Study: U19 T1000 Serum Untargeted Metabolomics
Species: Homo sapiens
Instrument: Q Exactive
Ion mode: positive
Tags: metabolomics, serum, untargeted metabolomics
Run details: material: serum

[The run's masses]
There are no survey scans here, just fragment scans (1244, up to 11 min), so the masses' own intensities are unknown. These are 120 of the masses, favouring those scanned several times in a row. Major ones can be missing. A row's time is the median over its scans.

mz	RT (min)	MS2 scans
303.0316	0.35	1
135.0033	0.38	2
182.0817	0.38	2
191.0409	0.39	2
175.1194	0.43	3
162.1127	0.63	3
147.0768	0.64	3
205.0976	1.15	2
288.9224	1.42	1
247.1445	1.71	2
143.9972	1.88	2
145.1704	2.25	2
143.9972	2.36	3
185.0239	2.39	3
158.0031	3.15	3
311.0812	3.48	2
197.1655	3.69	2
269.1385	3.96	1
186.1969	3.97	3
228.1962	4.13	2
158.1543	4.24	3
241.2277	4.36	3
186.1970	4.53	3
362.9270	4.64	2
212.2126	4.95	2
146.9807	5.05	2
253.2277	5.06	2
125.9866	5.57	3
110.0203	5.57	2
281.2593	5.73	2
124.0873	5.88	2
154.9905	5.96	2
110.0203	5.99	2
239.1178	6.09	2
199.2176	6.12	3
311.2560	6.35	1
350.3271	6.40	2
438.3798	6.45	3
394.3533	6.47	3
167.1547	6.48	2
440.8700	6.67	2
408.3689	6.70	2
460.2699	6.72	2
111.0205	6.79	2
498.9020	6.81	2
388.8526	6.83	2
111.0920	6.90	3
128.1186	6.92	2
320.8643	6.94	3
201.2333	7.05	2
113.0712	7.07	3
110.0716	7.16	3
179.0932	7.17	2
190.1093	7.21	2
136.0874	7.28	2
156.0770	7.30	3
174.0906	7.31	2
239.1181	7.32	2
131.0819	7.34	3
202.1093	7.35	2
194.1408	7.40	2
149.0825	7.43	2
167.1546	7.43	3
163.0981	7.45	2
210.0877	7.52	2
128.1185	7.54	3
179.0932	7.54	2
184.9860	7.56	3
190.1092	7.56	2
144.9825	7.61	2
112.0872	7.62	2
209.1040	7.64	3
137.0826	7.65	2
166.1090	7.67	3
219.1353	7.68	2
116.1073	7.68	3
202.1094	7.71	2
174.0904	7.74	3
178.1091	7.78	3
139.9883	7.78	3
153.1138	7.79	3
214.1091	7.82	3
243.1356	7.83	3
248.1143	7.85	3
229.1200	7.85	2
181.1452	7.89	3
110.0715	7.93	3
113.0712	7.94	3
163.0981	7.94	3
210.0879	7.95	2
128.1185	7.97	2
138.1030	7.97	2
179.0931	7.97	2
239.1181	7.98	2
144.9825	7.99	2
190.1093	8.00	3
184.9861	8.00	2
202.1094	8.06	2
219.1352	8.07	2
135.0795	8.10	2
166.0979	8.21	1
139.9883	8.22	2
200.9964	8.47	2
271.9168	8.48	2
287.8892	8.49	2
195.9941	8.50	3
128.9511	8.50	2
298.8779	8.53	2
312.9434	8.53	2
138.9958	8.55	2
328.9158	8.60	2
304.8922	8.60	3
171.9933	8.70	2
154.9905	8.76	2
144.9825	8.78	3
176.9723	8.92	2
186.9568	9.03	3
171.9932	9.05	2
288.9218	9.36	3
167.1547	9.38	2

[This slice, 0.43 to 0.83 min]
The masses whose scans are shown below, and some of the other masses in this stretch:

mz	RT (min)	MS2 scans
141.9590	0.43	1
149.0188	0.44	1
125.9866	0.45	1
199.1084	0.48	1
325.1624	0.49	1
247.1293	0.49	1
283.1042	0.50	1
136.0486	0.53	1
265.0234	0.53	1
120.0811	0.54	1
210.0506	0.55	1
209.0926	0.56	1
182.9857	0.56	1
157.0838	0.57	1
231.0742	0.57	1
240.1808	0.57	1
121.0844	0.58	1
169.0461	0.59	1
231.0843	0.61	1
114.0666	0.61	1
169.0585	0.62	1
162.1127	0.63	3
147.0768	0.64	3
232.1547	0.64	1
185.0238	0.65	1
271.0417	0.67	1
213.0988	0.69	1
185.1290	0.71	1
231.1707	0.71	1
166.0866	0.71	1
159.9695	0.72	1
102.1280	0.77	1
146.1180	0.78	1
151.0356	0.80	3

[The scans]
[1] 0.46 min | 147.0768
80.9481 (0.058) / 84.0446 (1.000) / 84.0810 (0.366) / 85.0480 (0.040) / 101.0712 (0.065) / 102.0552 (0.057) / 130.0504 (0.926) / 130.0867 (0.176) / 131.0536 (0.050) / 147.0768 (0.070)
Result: [M+H]+, C5H10N2O3, N=C(O)CCC(N)C(=O)O, Glutamine [level 2] A positional isomer or stereoisomer could give the same spectrum.
Annotated peaks: 84.0446 C4H6NO+ loss of CH5NO2 | 101.0712 C4H9N2O+ loss of CH2O2 | 102.0552 C4H8NO2+ loss of CH3NO | 130.0504 C5H8NO3+ loss of NH3 | 147.0768 C5H11N2O3+ precursor

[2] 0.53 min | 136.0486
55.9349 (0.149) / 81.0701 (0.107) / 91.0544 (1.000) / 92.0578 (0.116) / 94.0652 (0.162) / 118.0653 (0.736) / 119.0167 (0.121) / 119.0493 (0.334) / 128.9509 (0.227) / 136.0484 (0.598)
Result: Fragments with one fitting formula: 81.0701 C6H9+.

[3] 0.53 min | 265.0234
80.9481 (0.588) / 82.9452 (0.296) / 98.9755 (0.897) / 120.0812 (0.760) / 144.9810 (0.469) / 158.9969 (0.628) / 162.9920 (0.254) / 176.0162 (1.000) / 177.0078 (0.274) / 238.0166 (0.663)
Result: Likely calcium adduct ion: CaC7H13O8+. This scan alone may not settle the call. Estimated probability 0.90.

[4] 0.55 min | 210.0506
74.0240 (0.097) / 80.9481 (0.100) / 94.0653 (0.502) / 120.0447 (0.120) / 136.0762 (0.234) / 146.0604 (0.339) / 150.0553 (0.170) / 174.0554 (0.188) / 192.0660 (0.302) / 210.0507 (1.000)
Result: Fragments with one fitting formula: 74.0240 C2H4NO2+.

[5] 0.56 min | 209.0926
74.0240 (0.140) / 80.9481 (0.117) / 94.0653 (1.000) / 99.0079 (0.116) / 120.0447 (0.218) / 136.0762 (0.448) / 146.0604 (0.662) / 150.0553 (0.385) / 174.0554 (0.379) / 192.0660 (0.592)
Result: [M+H]+, C10H12N2O3, c1cccc(N)c1C(=O)CC(N)C(=O)O, Kynurenine [level 2].
Annotated peaks: 74.0240 C2H4NO2+ | 94.0653 C6H8N+ (*c1ccccc1N) | 99.0079 C4H3O3+ | 120.0447 C7H6NO+ (*C(=O)c1ccccc1N) | 136.0762 C8H10NO+ (*CC(=O)c1ccccc1N) | 146.0604 C9H8NO+ loss of CH5NO2 | 150.0553 C8H8NO2+ loss of C2H5NO | 174.0554 C10H8NO2+ loss of H2O + NH3 | 192.0660 C10H10NO3+ loss of NH3

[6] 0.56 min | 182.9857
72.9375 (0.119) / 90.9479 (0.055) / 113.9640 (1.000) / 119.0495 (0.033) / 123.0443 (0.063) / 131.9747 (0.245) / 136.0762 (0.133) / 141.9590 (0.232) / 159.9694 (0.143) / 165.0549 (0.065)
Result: Reads as inorganic or metal-containing ion. Estimated probability 0.80.

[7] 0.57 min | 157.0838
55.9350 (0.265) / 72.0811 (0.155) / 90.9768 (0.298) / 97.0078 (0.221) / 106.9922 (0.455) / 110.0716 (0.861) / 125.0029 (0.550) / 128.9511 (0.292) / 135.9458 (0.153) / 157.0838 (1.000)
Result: Tentative composition C6H14NaO3+. Another ion of the same compound would help confirm this. Some main peaks are unassigned, so the spectrum may be mixed.

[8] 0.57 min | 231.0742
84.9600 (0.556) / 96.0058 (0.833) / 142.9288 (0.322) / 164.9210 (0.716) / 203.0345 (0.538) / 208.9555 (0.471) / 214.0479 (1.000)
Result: Elutes with scan 5, and together they fit one molecule, C10H12N2O3, as [M+H]+ there and [M+Na]+ here. [M+Na]+ of C10H12N2O3, probably Kynurenine, Nc1ccccc1C(=O)CC(N)C(=O)O.

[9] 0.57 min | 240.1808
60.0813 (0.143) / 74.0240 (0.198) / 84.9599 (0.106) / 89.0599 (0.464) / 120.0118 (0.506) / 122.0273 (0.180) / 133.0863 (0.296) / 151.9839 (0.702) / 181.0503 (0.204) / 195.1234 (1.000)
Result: Tentative composition C10H26NO5+.

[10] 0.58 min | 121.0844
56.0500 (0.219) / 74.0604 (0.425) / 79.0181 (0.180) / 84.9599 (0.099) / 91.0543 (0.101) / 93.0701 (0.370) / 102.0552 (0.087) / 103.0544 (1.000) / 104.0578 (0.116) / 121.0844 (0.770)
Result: The ion is C8H10N+. What was isolated is the M+1 isotope of that ion. Estimated probability 0.98.

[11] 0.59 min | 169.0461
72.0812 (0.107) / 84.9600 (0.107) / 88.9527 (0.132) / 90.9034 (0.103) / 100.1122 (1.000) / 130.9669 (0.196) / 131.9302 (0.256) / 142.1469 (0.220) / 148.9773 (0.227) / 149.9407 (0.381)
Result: Not annotated.

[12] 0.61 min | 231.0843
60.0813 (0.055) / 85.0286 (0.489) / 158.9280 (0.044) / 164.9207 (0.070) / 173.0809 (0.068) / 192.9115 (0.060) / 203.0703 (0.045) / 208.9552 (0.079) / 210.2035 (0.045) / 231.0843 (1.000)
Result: Ion C8H16NaO6+, likely [M+Na]+ of C8H16O6; structure open. This scan alone may not settle the call. Estimated probability 0.75.
Structure candidates for C8H16O6 [M+Na]+, most likely first: 12% Eleutheroside C, CCOC1OC(CO)C(O)C(O)C1O | 3% 2-(2-hydroxyethoxy)-6-methyloxane-3,4,5-triol, CC1OC(OCCO)C(O)C(O)C1O | 85% something else
Annotated peaks: 85.0286 C4H5O2+ | 173.0809 C8H13O4+ | 231.0843 C8H16NaO6+ precursor

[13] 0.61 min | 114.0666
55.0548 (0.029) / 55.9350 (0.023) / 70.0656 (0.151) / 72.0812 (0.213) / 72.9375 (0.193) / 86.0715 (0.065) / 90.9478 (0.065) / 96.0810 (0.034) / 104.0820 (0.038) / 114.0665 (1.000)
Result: Tentative composition C4H8N3O+.

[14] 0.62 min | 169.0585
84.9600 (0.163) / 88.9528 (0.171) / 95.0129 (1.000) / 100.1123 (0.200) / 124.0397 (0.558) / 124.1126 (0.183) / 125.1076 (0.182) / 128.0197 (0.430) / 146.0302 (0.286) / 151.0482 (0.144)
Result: Comes out with scan 1, and the two masses fit one molecule, C5H10N2O3, as [M+H]+ there and [M+Na]+ here. That would make the ion C5H10N2NaO3+.

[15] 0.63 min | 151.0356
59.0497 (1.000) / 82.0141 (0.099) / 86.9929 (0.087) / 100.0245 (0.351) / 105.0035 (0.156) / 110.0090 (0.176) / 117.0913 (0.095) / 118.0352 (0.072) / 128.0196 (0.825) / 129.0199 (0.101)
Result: Likely magnesium adduct ion: MgC5H7N2O2+. This scan alone may not settle the call. Estimated probability 0.77.

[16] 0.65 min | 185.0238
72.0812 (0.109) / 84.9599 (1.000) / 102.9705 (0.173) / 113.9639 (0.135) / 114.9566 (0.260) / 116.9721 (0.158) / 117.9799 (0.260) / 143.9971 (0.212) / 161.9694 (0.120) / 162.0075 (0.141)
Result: Reads as inorganic or metal-containing ion. Estimated probability 0.80.

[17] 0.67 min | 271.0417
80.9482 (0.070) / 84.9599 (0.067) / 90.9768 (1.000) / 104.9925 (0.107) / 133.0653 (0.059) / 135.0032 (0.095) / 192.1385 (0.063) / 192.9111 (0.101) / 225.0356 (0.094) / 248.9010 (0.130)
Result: Reads as inorganic or metal-containing ion. Estimated probability 0.80.

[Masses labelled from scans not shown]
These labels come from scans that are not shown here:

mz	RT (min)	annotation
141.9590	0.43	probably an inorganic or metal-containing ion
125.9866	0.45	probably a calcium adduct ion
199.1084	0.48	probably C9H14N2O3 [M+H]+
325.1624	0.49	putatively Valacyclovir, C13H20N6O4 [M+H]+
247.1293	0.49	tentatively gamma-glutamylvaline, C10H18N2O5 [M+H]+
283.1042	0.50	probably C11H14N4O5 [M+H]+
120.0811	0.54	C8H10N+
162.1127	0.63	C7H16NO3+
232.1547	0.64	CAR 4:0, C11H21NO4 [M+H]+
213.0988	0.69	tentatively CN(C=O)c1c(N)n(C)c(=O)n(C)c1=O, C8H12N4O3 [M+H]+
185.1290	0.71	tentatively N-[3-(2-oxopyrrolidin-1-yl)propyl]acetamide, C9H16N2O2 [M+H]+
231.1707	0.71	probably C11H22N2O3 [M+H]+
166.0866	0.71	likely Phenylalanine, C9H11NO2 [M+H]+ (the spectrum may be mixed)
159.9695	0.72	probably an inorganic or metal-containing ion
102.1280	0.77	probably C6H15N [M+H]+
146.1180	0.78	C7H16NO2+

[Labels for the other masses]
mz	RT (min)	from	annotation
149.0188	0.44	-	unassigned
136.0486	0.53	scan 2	unassigned
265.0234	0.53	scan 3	probably a calcium adduct ion
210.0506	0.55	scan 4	unassigned
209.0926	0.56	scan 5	putatively Kynurenine, C10H12N2O3 [M+H]+
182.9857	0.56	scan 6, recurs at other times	probably an inorganic or metal-containing ion (perhaps background, or a peak's tail)
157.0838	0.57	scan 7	tentatively C6H14NaO3+ (the spectrum may be mixed)
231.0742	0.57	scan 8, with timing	probably [M+Na]+ of the molecule that gives 209.0926 (putatively Kynurenine)
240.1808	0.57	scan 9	tentatively C10H26NO5+
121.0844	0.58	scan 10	perhaps an isotope peak of C8H10N+
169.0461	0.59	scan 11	unassigned
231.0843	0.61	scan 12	probably C8H16O6 [M+Na]+
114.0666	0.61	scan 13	tentatively C4H8N3O+
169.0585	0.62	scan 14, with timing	probably [M+Na]+ of the molecule that gives 147.0768 (putatively Glutamine)
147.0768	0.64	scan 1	putatively Glutamine, C5H10N2O3 [M+H]+
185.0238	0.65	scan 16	probably an inorganic or metal-containing ion
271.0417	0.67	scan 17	probably an inorganic or metal-containing ion
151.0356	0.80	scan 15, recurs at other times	probably a magnesium adduct ion (perhaps background, or a peak's tail)

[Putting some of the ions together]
- At 0.56 min, 2 masses probably come from one molecule, putatively Kynurenine (C10H12N2O3): 209.0926 [M+H]+ and 231.0742 [M+Na]+.
- At 0.64 min, 2 masses probably come from one molecule, putatively Glutamine (C5H10N2O3): 147.0768 [M+H]+ and 169.0585 [M+Na]+.